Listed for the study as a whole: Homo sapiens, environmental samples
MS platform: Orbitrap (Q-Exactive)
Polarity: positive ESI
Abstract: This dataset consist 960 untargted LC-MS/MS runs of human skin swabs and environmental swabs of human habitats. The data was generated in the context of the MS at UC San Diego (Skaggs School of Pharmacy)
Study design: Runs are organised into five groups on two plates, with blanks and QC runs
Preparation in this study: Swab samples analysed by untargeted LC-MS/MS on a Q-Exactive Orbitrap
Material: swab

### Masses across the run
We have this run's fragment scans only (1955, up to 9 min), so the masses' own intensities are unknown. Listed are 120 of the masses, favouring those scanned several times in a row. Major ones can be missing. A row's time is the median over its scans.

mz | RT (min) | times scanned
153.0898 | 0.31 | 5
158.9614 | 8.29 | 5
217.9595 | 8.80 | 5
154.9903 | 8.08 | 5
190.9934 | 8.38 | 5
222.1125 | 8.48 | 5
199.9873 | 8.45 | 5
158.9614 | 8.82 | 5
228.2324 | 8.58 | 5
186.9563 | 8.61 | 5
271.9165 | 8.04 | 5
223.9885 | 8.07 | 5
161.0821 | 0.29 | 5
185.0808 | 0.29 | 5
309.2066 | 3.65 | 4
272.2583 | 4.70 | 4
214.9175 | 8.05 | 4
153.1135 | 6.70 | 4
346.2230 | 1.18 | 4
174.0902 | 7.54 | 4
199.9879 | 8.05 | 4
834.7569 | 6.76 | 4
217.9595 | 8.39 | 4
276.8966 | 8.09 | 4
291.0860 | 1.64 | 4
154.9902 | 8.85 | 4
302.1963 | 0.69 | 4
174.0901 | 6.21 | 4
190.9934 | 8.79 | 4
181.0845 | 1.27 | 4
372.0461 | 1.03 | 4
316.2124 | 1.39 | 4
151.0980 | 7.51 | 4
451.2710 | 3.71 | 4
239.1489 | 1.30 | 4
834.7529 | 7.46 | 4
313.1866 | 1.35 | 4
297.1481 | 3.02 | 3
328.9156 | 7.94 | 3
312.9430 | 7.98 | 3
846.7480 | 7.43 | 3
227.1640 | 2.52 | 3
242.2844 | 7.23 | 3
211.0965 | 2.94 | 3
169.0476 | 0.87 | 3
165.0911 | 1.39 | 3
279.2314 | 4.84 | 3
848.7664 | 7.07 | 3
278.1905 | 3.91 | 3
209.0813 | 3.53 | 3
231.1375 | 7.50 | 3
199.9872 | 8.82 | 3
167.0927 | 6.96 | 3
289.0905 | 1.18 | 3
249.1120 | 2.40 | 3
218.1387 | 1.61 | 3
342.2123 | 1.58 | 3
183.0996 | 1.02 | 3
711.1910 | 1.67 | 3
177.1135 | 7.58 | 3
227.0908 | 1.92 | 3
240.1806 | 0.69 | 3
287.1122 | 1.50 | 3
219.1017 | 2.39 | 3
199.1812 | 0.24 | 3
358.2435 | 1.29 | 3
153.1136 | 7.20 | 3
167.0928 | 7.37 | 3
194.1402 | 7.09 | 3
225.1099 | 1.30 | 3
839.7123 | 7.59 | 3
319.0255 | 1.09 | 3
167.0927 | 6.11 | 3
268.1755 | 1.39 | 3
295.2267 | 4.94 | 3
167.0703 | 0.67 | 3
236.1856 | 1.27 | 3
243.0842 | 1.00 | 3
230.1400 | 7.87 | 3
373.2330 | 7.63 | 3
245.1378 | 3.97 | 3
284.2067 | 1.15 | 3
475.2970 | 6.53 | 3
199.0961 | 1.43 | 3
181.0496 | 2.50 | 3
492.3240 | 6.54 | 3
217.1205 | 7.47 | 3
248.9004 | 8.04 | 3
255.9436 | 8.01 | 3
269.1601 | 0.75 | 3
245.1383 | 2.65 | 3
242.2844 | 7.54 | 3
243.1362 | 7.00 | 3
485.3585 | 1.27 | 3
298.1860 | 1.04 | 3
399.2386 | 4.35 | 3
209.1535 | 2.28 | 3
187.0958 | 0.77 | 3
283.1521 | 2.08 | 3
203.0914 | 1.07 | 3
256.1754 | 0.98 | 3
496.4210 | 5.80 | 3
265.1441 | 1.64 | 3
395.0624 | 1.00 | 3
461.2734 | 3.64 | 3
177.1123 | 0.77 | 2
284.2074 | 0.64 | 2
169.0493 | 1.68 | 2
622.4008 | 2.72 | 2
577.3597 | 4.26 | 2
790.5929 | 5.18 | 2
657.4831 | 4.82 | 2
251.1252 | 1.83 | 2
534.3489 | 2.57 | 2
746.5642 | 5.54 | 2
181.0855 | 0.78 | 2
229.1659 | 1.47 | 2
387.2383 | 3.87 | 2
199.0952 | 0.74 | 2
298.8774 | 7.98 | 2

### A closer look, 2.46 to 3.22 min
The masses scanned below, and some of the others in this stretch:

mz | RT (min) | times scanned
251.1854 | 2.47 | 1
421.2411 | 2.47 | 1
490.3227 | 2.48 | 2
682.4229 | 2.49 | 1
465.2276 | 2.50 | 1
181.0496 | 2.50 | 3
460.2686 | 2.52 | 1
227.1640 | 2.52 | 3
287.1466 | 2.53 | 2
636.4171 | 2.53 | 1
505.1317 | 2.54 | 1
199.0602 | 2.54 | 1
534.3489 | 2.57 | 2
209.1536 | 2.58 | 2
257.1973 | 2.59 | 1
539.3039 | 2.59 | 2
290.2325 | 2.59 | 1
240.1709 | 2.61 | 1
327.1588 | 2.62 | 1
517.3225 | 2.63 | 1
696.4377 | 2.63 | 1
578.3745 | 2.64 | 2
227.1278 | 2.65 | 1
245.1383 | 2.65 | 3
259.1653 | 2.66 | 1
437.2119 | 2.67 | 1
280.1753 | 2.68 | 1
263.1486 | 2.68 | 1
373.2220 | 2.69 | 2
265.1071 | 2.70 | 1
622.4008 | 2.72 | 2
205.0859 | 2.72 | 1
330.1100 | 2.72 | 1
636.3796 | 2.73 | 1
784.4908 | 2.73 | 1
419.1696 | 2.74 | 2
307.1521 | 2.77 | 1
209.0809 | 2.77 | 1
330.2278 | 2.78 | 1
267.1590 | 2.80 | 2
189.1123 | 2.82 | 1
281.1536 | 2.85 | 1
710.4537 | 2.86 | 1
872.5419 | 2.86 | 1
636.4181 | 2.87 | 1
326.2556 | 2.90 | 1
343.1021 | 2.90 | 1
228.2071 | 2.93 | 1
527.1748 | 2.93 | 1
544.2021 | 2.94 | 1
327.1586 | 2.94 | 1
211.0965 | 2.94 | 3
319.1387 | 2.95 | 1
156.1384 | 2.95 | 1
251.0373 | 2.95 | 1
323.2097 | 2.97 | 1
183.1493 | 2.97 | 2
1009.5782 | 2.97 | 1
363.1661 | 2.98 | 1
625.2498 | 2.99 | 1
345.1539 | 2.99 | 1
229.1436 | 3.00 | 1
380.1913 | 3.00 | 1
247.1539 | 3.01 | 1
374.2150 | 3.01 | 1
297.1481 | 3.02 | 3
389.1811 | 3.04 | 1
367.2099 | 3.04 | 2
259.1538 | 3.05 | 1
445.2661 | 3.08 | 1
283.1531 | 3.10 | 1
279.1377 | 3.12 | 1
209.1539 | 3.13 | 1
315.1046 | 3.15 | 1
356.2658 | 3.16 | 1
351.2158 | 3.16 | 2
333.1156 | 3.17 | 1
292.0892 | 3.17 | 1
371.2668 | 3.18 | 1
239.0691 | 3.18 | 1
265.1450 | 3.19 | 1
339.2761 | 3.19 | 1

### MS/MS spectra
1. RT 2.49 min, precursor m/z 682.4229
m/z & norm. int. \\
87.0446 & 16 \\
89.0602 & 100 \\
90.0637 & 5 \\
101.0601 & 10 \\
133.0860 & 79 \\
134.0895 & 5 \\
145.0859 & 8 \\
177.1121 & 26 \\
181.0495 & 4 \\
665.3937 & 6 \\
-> Ion C29H64NO16+, likely [M+NH4]+ of C29H60O16; structure open.
Ranked candidates for C29H60O16 [M+NH4]+: OCCOCCOCCOCCOCCOCCOCCOCC(O)COCCOCCOCCOCCOCCOCCO (in silico) 0.12; COC(O)COCCOCCOCCOCCOCCOCCOCCOCCOCCOCCOCCOCCOCCO 0.05; OCCOCCOCCOCCOCCOCCOCC(O)CC(O)COCCOCCOCCOCCOCCOCCO (in silico) 0.04; none of these 0.79
Peak formulas, by exact mass: 87.0446 = C4H7O2+; 89.0602 = C4H9O2+; 101.0601 = C5H9O2+; 145.0859 = C7H13O3+; 177.1121 = C8H17O4+; 181.0495 = C9H9O4+

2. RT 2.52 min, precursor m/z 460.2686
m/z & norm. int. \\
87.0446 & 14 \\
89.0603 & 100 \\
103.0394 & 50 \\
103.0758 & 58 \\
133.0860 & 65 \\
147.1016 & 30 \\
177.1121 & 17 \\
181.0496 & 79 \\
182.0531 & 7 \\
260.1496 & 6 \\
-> Formula candidates: C26H38NO6+, score 0.71. Under C26H38NO6+: assigned ions: 260.1496 C12H22NO5+, 181.0496 C9H9O4+, 147.1016 C7H15O3+, 103.0758 C5H11O2+, 103.0394 C4H7O3+, 87.0446 C4H7O2+.

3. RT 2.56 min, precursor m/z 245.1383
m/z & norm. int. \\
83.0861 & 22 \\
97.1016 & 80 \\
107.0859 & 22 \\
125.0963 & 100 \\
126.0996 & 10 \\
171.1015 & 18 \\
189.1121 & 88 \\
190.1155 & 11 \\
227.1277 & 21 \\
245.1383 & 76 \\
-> Composition C12H21O5+; not identified further.
Peak formulas, by exact mass: 83.0861 = C6H11+ loss of C6H10O5; 97.1016 = C7H13+ loss of C5H8O5; 107.0859 = C8H11+ loss of C4H10O5; 125.0963 = C8H13O+ loss of C4H8O4; 171.1015 = C9H15O3+ loss of C3H6O2; 189.1121 = C9H17O4+ loss of C3H4O; 227.1277 = C12H19O4+ loss of H2O; 245.1383 = precursor

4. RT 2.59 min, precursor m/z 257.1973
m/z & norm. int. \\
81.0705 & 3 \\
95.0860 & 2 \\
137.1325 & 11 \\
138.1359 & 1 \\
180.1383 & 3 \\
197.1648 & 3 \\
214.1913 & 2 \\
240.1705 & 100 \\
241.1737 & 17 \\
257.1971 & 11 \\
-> [M+H]+ of C12H24N4O2; best candidate, uncertain: [3-[(carbamoylamino)methyl]-3,5,5-trimethylcyclohexyl]urea, CC1(C)CC(NC(N)=O)CC(C)(CNC(N)=O)C1.
Ranked candidates for C12H24N4O2 [M+H]+: [3-[(carbamoylamino)methyl]-3,5,5-trimethylcyclohexyl]urea, CC1(C)CC(NC(N)=O)CC(C)(CNC(N)=O)C1 0.68; none of these 0.32
Peak formulas, by exact mass: 137.1325 = C10H17+ loss of C2H8N4O2; 240.1705 = C12H22N3O2+ loss of NH3; 257.1971 = precursor

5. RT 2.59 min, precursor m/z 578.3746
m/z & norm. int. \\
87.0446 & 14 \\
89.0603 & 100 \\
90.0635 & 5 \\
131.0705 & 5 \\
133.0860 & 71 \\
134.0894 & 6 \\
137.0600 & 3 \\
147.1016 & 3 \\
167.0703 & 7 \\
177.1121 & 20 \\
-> Ion C25H56NO13+, likely [M+NH4]+ of C25H52O13; structure open.
Peak formulas, by exact mass: 87.0446 = C4H7O2+; 89.0603 = C4H9O2+; 131.0705 = C6H11O3+; 167.0703 = C9H11O3+; 177.1121 = C8H17O4+

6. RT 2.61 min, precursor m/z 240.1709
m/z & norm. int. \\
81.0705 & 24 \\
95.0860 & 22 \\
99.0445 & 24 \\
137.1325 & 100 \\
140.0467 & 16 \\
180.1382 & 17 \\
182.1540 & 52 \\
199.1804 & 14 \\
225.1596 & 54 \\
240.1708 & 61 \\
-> Appears at about the same time as scan 4, and the two masses fit one molecule, C12H24N4O2, as [M+H]+ there and [M+H-NH3]+ here. The ion is then C12H22N3O2+.
Peak formulas, by exact mass: 81.0705 = C6H9+ loss of C6H13N3O2; 95.0860 = C7H11+ loss of C5H11N3O2; 99.0445 = C5H7O2+ loss of C7H15N3; 137.1325 = C10H17+ loss of C2H5N3O2; 140.0467 = C5H6N3O2+ loss of C7H16; 180.1382 = C11H18NO+ loss of CH4N2O; 182.1540 = C11H20NO+ loss of CH2N2O; 240.1708 = precursor

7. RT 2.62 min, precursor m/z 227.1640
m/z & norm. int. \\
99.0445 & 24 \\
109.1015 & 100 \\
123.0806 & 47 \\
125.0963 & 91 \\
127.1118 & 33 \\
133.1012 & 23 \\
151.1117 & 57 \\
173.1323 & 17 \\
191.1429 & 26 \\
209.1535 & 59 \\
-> Composition C13H23O3+; not identified further.
Peak formulas, by exact mass: 99.0445 = C5H7O2+ loss of C8H16O; 109.1015 = C8H13+ loss of C5H10O3; 123.0806 = C8H11O+ loss of C5H12O2; 125.0963 = C8H13O+ loss of C5H10O2; 127.1118 = C8H15O+ loss of C5H8O2; 151.1117 = C10H15O+ loss of C3H8O2; 173.1323 = C13H17+ loss of 3 H2O; 191.1429 = C13H19O+ loss of 2 H2O; 209.1535 = C13H21O2+ loss of H2O

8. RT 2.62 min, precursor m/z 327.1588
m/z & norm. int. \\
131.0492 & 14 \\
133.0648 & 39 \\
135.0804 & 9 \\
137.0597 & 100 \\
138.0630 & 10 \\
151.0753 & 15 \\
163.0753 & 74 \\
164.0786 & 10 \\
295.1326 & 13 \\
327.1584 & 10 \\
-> Composition C20H23O4+; not identified further.
Peak formulas, by exact mass: 131.0492 = C9H7O+ loss of C11H16O3; 133.0648 = C9H9O+ loss of C11H14O3; 135.0804 = C9H11O+ loss of C11H12O3; 137.0597 = C8H9O2+ loss of C12H14O2; 151.0753 = C9H11O2+ loss of C11H12O2; 163.0753 = C10H11O2+ loss of C10H12O2; 295.1326 = C19H19O3+ loss of CH4O; 327.1584 = precursor

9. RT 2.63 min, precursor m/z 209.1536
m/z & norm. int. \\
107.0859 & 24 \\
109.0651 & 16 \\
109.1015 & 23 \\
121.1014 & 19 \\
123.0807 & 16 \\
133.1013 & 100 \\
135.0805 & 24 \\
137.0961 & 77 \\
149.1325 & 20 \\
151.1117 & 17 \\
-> Composition C13H21O2+; not identified further.
Peak formulas, by exact mass: 107.0859 = C8H11+ loss of C5H10O2; 109.0651 = C7H9O+ loss of C6H12O; 109.1015 = C8H13+ loss of C5H8O2; 121.1014 = C9H13+ loss of C4H8O2; 123.0807 = C8H11O+ loss of C5H10O; 135.0805 = C9H11O+ loss of C4H10O; 137.0961 = C9H13O+ loss of C4H8O; 149.1325 = C11H17+ loss of C2H4O2; 151.1117 = C10H15O+ loss of C3H6O

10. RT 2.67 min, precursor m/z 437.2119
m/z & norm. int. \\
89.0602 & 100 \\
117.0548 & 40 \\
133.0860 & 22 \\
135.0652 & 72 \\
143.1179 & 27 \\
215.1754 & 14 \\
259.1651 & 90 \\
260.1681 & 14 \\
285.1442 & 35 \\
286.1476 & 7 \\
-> Formula candidates: C18H33N2O10+, score 0.51. Under C18H33N2O10+: peaks explained: 285.1442 C13H21N2O5+, 259.1651 C12H23N2O4+, 215.1754 C11H23N2O2+, 143.1179 C7H15N2O+, 135.0652 C5H11O4+, 117.0548 C5H9O3+, 89.0602 C4H9O2+.

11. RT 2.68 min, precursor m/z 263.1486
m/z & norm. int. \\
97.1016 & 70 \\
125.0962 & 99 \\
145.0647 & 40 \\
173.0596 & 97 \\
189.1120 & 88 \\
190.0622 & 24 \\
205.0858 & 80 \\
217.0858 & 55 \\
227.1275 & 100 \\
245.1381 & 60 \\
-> A weak lead: MG 9:1;O2, C12H22O6, [M+H]+.
Peak formulas, by exact mass: 97.1016 = C7H13+ loss of C5H10O6; 125.0962 = C8H13O+ loss of C4H10O5; 145.0647 = C10H9O+; 189.1120 = C9H17O4+ loss of C3H6O2; 227.1275 = C12H19O4+ loss of 2 H2O; 245.1381 = C12H21O5+ loss of H2O

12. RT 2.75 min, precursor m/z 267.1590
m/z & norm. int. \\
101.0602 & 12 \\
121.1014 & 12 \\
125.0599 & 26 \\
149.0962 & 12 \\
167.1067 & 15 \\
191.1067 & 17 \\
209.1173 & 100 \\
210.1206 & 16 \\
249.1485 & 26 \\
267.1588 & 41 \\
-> Composition C15H23O4+; not identified further.
Peak formulas, by exact mass: 101.0602 = C5H9O2+ loss of C10H14O2; 121.1014 = C9H13+ loss of C6H10O4; 125.0599 = C7H9O2+ loss of C8H14O2; 149.0962 = C10H13O+ loss of C5H10O3; 167.1067 = C10H15O2+ loss of C5H8O2; 191.1067 = C12H15O2+ loss of C3H8O2; 209.1173 = C12H17O3+ loss of C3H6O; 249.1485 = C15H21O3+ loss of H2O; 267.1588 = precursor

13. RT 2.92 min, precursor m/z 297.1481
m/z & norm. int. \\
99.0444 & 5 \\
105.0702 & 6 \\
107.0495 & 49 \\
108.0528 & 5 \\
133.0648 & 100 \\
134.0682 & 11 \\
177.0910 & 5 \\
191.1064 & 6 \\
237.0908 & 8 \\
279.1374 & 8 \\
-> Composition C19H21O3+; not identified further.
Peak formulas, by exact mass: 99.0444 = C5H7O2+ loss of C14H14O; 105.0702 = C8H9+ loss of C11H12O3; 107.0495 = C7H7O+ loss of C12H14O2; 133.0648 = C9H9O+ loss of C10H12O2; 177.0910 = C11H13O2+ loss of C8H8O; 191.1064 = C12H15O2+ loss of C7H6O; 237.0908 = C16H13O2+ loss of C3H8O

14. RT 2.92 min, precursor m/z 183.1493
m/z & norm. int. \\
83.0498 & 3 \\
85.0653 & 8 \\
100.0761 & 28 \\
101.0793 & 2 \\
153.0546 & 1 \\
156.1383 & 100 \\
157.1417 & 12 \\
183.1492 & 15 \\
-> Ion C10H19N2O+, likely [M+H]+ of C10H18N2O; structure open.
Peak formulas, by exact mass: 85.0653 = C5H9O+ loss of C5H10N2; 100.0761 = C5H10NO+ loss of C5H9N; 156.1383 = C9H18NO+ loss of HCN; 183.1492 = precursor

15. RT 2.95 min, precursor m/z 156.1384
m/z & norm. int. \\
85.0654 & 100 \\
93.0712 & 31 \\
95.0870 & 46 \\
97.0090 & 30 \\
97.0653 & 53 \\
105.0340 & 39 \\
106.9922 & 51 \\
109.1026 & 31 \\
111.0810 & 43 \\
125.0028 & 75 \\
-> Composition C9H18NO+; not identified further.

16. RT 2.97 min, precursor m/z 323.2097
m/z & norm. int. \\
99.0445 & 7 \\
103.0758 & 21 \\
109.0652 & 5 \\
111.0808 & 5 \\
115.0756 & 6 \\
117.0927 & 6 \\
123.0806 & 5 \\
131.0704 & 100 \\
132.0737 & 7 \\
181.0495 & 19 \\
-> Small ions: 131.0704 C6H11O3+, 123.0806 C8H11O+, 115.0756 C6H11O2+, 111.0808 C7H11O+, 109.0652 C7H9O+, 103.0758 C5H11O2+, 99.0445 C5H7O2+.

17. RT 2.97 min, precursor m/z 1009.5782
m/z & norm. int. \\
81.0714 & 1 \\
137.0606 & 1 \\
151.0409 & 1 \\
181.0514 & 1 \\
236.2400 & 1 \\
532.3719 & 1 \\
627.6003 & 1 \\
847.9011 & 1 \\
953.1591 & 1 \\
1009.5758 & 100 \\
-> Tentative composition C44H90NaO23+. This ion alone may not settle the call.

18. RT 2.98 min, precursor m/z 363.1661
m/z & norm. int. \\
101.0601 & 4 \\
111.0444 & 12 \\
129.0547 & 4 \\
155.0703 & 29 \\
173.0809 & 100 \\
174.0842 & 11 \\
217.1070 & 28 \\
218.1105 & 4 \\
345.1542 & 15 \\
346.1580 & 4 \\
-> [M+H]+ of C16H26O9; best candidate, uncertain: O=C(O)CCCCC(=O)OCCOCCOC(=O)CCCCC(=O)O.
Ranked candidates for C16H26O9 [M+H]+: O=C(O)CCCCC(=O)OCCOCCOC(=O)CCCCC(=O)O 0.57; none of these 0.43
Peak formulas, by exact mass: 101.0601 = C5H9O2+; 111.0444 = C6H7O2+; 155.0703 = C8H11O3+; 173.0809 = C8H13O4+ loss of C8H14O5; 217.1070 = C10H17O5+ loss of C6H10O4; 345.1542 = C16H25O8+ loss of H2O

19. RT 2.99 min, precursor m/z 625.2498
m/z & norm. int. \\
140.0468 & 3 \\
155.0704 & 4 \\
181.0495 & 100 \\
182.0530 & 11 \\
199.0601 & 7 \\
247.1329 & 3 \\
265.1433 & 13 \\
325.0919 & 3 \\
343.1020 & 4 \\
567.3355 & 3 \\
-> Tentatively COc1cc(C(=O)OCC2OC(OC3CC4(C)COC(C)(C3)C4(O)C=CC(C)=CC(=O)O)C(O)C(O)C2O)cc(OC)c1O or a related isomer (C30H40O14, [M+H]+). Likely class: Tannins.
Peak formulas, by exact mass: 181.0495 = C9H9O4+; 199.0601 = C9H11O5+; 265.1433 = C15H21O4+; 343.1020 = C15H19O9+

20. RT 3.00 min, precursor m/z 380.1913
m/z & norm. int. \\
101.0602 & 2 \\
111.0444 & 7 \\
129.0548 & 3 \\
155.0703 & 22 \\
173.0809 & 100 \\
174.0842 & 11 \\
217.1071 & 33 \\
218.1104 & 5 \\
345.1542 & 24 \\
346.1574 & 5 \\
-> Elutes with scan 18, and the two masses fit one molecule, C16H26O9, as [M+H]+ there and [M+NH4]+ here. [M+NH4]+ of C16H26O9, probably O=C(O)CCCCC(=O)OCCOCCOC(=O)CCCCC(=O)O.
Ranked candidates for C16H26O9 [M+NH4]+: O=C(O)CCCCC(=O)OCCOCCOC(=O)CCCCC(=O)O 0.78; none of these 0.22
Peak formulas, by exact mass: 111.0444 = C6H7O2+; 155.0703 = C8H11O3+; 173.0809 = C8H13O4+ (piece *CCOC(=O)CCCCC(=O)O); 217.1071 = C10H17O5+ (piece *CCOCCOC(=O)CCCCC(=O)O); 345.1542 = C16H25O8+ loss of H2O + NH3

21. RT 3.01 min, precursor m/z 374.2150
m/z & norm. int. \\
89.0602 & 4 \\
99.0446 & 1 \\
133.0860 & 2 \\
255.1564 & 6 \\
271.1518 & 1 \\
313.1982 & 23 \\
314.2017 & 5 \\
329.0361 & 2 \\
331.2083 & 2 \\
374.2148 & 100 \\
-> Small ions: 99.0446 C5H7O2+, 89.0602 C4H9O2+. Commonly read as 89.0602 (polyethylene glycol unit), though other structures fit. Formula candidates: C16H33NNaO7+, score 0.15.

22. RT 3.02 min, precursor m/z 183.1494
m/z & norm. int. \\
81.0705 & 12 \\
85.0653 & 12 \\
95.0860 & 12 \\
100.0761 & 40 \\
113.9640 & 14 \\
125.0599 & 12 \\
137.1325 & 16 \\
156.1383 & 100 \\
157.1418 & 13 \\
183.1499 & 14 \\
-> Ion C10H19N2O+, likely [M+H]+ of C10H18N2O; structure open. This scan alone may not settle the call.
Peak formulas, by exact mass: 81.0705 = C6H9+ loss of C4H10N2O; 85.0653 = C5H9O+ loss of C5H10N2; 95.0860 = C7H11+ loss of C3H8N2O; 100.0761 = C5H10NO+ loss of C5H9N; 156.1383 = C9H18NO+ loss of HCN; 183.1499 = precursor

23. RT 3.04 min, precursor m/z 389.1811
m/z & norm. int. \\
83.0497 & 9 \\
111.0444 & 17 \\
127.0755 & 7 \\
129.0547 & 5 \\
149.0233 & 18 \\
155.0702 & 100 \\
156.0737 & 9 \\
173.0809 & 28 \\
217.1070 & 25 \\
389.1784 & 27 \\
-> [M+H]+ of C18H28O9; best candidate, uncertain: 1,4,7,14,17-pentaoxacyclotricosane-8,13,18,23-tetrone, O=C1CCCCC(=O)OCCOC(=O)CCCCC(=O)OCCOCCO1.
Ranked candidates for C18H28O9 [M+H]+: 1,4,7,14,17-pentaoxacyclotricosane-8,13,18,23-tetrone, O=C1CCCCC(=O)OCCOC(=O)CCCCC(=O)OCCOCCO1 0.52; none of these 0.48
Peak formulas, by exact mass: 83.0497 = C5H7O+; 111.0444 = C6H7O2+; 127.0755 = C7H11O2+; 129.0547 = C6H9O3+; 149.0233 = C8H5O3+; 155.0702 = C8H11O3+; 173.0809 = C8H13O4+; 217.1070 = C10H17O5+ loss of C8H12O4; 389.1784 = precursor

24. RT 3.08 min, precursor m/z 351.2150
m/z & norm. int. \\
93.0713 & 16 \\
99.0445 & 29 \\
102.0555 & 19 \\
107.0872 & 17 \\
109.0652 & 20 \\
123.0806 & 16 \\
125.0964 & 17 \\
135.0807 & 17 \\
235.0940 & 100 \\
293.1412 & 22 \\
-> Small ions: 135.0807 C9H11O+, 125.0964 C8H13O+, 123.0806 C8H11O+, 109.0652 C7H9O+, 102.0555 C4H8NO2+, 99.0445 C5H7O2+.

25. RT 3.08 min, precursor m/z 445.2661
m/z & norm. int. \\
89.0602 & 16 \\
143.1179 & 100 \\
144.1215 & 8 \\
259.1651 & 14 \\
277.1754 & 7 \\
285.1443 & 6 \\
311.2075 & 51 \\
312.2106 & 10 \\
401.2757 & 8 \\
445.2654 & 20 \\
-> Small ions: 143.1179 C7H15N2O+, 89.0602 C4H9O2+. Commonly read as 89.0602 (polyethylene glycol unit), though other structures fit. Formula candidates: C20H37N4O7+, score 0.39.

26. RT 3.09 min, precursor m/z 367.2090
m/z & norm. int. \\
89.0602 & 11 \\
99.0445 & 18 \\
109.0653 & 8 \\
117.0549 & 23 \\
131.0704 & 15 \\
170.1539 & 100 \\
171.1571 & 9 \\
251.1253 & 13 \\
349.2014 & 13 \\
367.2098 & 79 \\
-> Tentative composition C18H32NaO6+. This scan alone may not settle the call.

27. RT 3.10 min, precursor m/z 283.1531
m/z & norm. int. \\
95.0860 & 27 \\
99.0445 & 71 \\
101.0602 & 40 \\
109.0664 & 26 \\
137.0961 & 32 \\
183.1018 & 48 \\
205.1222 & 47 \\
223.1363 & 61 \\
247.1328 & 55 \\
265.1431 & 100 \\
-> Losses from the precursor: H2O to 265.1431, 2 H2O to 247.1328, C6H10O4 to 137.0961. Small ions: 137.0961 C9H13O+, 101.0602 C5H9O2+, 99.0445 C5H7O2+, 95.0860 C7H11+.

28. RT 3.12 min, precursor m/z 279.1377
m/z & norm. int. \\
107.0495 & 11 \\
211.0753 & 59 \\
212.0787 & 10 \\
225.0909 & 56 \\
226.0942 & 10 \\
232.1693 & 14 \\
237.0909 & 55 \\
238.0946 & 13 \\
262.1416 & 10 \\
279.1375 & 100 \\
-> Tentatively Oc1ccc2cc1Oc1ccc(cc1)CCC=CC=CC2 or a related isomer (C19H18O2, [M+H]+).
Ranked candidates for C19H18O2 [M+H]+: Oc1ccc2cc1Oc1ccc(cc1)CCC=CC=CC2 0.41; Oc1ccc2cc1-c1cc(ccc1O)CCC=CC=CC2 0.03; none of these 0.56
Peak formulas, by exact mass: 107.0495 = C7H7O+ loss of C12H12O; 211.0753 = C14H11O2+ loss of C5H8; 225.0909 = C15H13O2+ loss of C4H6; 237.0909 = C16H13O2+ loss of C3H6; 279.1375 = precursor

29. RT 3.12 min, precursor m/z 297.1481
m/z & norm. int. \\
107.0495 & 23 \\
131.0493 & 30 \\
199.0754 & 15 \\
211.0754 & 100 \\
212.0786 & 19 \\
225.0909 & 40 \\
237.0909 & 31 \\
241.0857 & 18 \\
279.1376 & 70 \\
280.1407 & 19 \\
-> Composition C19H21O3+; not identified further.
Peak formulas, by exact mass: 107.0495 = C7H7O+ loss of C12H14O2; 131.0493 = C9H7O+ loss of C10H14O2; 199.0754 = C13H11O2+ loss of C6H10O; 211.0754 = C14H11O2+ loss of C5H10O; 225.0909 = C15H13O2+ loss of C4H8O; 237.0909 = C16H13O2+ loss of C3H8O; 241.0857 = C15H13O3+ loss of C4H8; 279.1376 = C19H19O2+ loss of H2O

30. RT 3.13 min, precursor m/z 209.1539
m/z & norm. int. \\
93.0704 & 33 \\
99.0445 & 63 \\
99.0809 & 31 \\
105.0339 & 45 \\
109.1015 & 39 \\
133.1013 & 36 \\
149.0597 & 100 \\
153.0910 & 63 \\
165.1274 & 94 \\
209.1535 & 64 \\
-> Ion C13H21O2+, likely [M+H]+ of C13H20O2; structure open.
Peak formulas, by exact mass: 93.0704 = C7H9+ loss of C6H12O2; 99.0445 = C5H7O2+ loss of C8H14; 99.0809 = C6H11O+ loss of C7H10O; 105.0339 = C7H5O+; 109.1015 = C8H13+ loss of C5H8O2; 153.0910 = C9H13O2+ loss of C4H8; 165.1274 = C11H17O+ loss of C2H4O; 209.1535 = precursor

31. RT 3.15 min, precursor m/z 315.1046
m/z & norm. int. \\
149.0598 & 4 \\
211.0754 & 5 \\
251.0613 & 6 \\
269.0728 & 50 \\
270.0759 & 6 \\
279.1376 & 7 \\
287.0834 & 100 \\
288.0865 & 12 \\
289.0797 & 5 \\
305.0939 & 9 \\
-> Likely metal adduct ion.

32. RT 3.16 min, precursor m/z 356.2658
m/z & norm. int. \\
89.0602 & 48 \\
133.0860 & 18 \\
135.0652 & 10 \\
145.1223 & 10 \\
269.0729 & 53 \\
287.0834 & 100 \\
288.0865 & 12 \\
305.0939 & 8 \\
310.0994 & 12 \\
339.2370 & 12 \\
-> Tentative composition C16H38NO7+. Much of the strong signal is not assigned to this ion.

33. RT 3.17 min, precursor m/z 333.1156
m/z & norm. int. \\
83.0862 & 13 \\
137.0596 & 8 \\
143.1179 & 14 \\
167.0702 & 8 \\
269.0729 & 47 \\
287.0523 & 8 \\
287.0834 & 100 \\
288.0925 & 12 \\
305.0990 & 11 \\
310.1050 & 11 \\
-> Small ions: 143.1179 C7H15N2O+, 83.0862 C6H11+.

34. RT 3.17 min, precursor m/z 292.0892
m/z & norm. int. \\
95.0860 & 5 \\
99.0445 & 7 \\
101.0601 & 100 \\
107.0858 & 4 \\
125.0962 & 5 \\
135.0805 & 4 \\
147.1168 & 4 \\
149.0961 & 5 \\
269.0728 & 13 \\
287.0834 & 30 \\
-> Small ions: 101.0601 C5H9O2+, 99.0445 C5H7O2+.

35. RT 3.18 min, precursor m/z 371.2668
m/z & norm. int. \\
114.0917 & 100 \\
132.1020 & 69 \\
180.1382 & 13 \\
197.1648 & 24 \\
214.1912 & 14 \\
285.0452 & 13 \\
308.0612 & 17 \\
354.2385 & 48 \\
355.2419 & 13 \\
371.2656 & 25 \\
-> Ion C18H35N4O4+, likely [M+H]+ of C18H34N4O4; structure open.
Peak formulas, by exact mass: 114.0917 = C6H12NO+; 132.1020 = C6H14NO2+; 180.1382 = C11H18NO+ loss of C7H17N3O3; 197.1648 = C11H21N2O+ loss of C7H14N2O3; 214.1912 = C11H24N3O+ loss of C7H11NO3; 354.2385 = C18H32N3O4+ loss of NH3; 371.2656 = precursor

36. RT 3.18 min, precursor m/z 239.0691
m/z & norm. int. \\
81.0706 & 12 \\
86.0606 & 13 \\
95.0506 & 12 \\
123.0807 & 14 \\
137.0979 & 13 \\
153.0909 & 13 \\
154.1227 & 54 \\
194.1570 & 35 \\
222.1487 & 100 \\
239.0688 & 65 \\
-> Small ions: 86.0606 C4H8NO+, 81.0706 C6H9+.

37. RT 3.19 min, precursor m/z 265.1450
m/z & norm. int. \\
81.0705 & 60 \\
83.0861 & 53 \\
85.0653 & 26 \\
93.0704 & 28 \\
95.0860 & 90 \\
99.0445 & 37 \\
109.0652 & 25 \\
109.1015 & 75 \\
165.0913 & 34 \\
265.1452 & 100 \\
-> Tentative composition C15H21O4+.
Peak formulas, by exact mass: 81.0705 = C6H9+ loss of C9H12O4; 83.0861 = C6H11+ loss of C9H10O4; 85.0653 = C5H9O+ loss of C10H12O3; 93.0704 = C7H9+ loss of C8H12O4; 95.0860 = C7H11+ loss of C8H10O4; 99.0445 = C5H7O2+ loss of C10H14O2; 109.0652 = C7H9O+ loss of C8H12O3; 109.1015 = C8H13+ loss of C7H8O4; 165.0913 = C10H13O2+ loss of C5H8O2; 265.1452 = precursor

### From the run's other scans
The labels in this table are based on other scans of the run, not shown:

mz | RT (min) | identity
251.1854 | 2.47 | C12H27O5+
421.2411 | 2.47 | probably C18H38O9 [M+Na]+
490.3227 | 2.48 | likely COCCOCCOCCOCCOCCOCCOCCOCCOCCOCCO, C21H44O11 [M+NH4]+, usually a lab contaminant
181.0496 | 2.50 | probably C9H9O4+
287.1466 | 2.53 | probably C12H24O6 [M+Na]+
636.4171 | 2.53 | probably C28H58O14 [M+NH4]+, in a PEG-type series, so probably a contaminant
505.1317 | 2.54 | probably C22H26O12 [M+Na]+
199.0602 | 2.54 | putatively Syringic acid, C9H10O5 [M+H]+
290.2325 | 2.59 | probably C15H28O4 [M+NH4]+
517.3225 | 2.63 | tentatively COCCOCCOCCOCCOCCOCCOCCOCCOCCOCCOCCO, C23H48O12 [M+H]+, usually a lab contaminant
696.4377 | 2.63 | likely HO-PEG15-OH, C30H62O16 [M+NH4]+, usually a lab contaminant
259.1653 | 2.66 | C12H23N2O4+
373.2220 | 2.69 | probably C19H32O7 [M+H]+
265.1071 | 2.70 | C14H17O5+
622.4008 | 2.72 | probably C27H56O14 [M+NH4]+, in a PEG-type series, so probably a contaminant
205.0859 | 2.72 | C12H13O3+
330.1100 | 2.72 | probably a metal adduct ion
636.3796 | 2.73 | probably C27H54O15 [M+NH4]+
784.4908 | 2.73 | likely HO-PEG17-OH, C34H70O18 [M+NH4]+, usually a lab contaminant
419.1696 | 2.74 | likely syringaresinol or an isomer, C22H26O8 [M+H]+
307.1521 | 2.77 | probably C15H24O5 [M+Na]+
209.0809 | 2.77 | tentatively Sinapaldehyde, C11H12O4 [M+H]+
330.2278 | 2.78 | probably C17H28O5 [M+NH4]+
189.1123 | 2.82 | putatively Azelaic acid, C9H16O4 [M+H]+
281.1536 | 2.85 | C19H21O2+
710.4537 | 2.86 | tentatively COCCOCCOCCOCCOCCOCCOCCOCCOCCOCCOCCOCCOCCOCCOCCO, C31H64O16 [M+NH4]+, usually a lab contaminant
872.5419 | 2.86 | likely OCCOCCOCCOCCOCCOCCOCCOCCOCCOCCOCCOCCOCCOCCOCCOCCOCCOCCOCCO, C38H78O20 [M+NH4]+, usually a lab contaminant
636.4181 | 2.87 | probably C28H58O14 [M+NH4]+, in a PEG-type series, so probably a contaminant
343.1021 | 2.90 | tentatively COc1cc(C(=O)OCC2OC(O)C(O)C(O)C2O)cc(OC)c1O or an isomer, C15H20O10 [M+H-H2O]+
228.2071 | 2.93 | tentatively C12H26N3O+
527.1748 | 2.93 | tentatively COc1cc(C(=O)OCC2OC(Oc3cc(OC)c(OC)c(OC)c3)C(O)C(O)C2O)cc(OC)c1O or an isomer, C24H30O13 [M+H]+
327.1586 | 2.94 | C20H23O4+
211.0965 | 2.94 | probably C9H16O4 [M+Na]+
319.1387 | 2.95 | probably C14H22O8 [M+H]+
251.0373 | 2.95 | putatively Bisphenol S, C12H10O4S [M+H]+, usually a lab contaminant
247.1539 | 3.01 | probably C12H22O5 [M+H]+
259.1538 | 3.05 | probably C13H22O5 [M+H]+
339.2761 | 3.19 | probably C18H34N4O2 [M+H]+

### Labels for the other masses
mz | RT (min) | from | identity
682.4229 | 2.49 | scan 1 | probably C29H60O16 [M+NH4]+, in a PEG-type series, so probably a contaminant
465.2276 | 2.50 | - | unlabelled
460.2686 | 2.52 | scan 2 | unlabelled
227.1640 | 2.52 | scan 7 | C13H23O3+
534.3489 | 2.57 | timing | probably [M+NH4]+ of the molecule that gives 517.3225 (tentatively COCCOCCOCCOCCOCCOCCOCCOCCOCCOCCOCCO), usually a lab contaminant
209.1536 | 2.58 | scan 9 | C13H21O2+
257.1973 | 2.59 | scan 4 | tentatively [3-[(carbamoylamino)methyl]-3,5,5-trimethylcyclohexyl]urea, C12H24N4O2 [M+H]+
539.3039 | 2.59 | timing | probably [M+Na]+ of the molecule that gives 517.3225 (tentatively COCCOCCOCCOCCOCCOCCOCCOCCOCCOCCOCCO), usually a lab contaminant
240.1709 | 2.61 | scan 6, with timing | probably [M+H-NH3]+ of the molecule that gives 257.1973 (C12H24N4O2)
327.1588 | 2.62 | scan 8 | C20H23O4+
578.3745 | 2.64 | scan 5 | probably C25H52O13 [M+NH4]+, in a PEG-type series, so probably a contaminant
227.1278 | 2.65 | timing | probably [M+H-2H2O]+ of the molecule that gives 263.1486 (tentatively MG 9:1;O2)
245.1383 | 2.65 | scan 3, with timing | probably [M+H-H2O]+ of the molecule that gives 263.1486 (tentatively MG 9:1;O2)
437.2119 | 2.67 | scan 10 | unlabelled
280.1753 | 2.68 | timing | probably [M+NH4]+ of the molecule that gives 263.1486 (tentatively MG 9:1;O2)
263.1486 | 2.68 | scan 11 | tentatively MG 9:1;O2, C12H22O6 [M+H]+
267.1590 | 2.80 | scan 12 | C15H23O4+
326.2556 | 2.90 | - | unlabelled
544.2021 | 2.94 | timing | probably [M+NH4]+ of the molecule that gives 527.1748 (C24H30O13)
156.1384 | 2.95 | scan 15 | probably C9H18NO+
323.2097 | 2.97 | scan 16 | unlabelled
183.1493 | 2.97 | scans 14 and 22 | probably C10H18N2O [M+H]+
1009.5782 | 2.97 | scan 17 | tentatively C44H90NaO23+
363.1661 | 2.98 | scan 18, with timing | probably [M+H]+ of the molecule that gives 380.1913 (likely O=C(O)CCCCC(=O)OCCOCCOC(=O)CCCCC(=O)O), usually a lab contaminant
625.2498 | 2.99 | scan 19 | tentatively COc1cc(C(=O)OCC2OC(OC3CC4(C)COC(C)(C3)C4(O)C=CC(C)=CC(=O)O)C(O)C(O)C2O)cc(OC)c1O or an isomer, C30H40O14 [M+H]+
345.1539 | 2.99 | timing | probably [M+H-H2O]+ of the molecule that gives 380.1913 (likely O=C(O)CCCCC(=O)OCCOCCOC(=O)CCCCC(=O)O), usually a lab contaminant
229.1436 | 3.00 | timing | probably [M+H-H2O]+ of the molecule that gives 247.1539 (C12H22O5)
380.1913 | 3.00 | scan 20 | likely O=C(O)CCCCC(=O)OCCOCCOC(=O)CCCCC(=O)O, C16H26O9 [M+NH4]+, usually a lab contaminant
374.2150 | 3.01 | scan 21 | unlabelled
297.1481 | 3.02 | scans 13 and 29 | C19H21O3+
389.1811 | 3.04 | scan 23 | tentatively 1,4,7,14,17-pentaoxacyclotricosane-8,13,18,23-tetrone, C18H28O9 [M+H]+, usually a lab contaminant
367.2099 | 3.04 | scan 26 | tentatively C18H32NaO6+
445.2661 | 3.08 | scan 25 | unlabelled
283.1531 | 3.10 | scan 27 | unlabelled
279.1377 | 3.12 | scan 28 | tentatively Oc1ccc2cc1Oc1ccc(cc1)CCC=CC=CC2 or an isomer, C19H18O2 [M+H]+
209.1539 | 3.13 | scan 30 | probably C13H20O2 [M+H]+
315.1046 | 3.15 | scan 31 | probably a metal adduct ion
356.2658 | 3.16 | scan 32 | tentatively C16H38NO7+ (the spectrum may be mixed), in a PEG-type series, so probably a contaminant
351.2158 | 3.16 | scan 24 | unlabelled
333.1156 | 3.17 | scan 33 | unlabelled
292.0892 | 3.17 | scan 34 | unlabelled
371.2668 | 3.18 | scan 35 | probably C18H34N4O4 [M+H]+
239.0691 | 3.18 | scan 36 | unlabelled
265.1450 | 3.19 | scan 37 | tentatively C15H21O4+

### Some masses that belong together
- At 2.59 min, 2 masses probably come from one molecule, tentatively [3-[(carbamoylamino)methyl]-3,5,5-trimethylcyclohexyl]urea (C12H24N4O2): 257.1973 [M+H]+ and 240.1709 [M+H-NH3]+.
- At 2.63 min, 3 masses probably come from one molecule, tentatively COCCOCCOCCOCCOCCOCCOCCOCCOCCOCCOCCO (C23H48O12), usually a lab contaminant: 517.3225 [M+H]+, 539.3039 [M+Na]+ and 534.3489 [M+NH4]+.
- At 2.68 min, 4 masses probably come from one molecule, tentatively MG 9:1;O2 (C12H22O6): 263.1486 [M+H]+, 280.1753 [M+NH4]+, 245.1383 [M+H-H2O]+ and 227.1278 [M+H-2H2O]+.
- At 2.93 min, 2 masses probably come from one molecule, tentatively COc1cc(C(=O)OCC2OC(Oc3cc(OC)c(OC)c(OC)c3)C(O)C(O)C2O)cc(OC)c1O or an isomer (C24H30O13): 527.1748 [M+H]+ and 544.2021 [M+NH4]+.
- At 3.00 min, 3 masses probably come from one molecule, likely O=C(O)CCCCC(=O)OCCOCCOC(=O)CCCCC(=O)O (C16H26O9), usually a lab contaminant: 380.1913 [M+NH4]+, 363.1661 [M+H]+ and 345.1539 [M+H-H2O]+.
- At 3.01 min, 2 masses probably come from one molecule, C12H22O5: 247.1539 [M+H]+ and 229.1436 [M+H-H2O]+.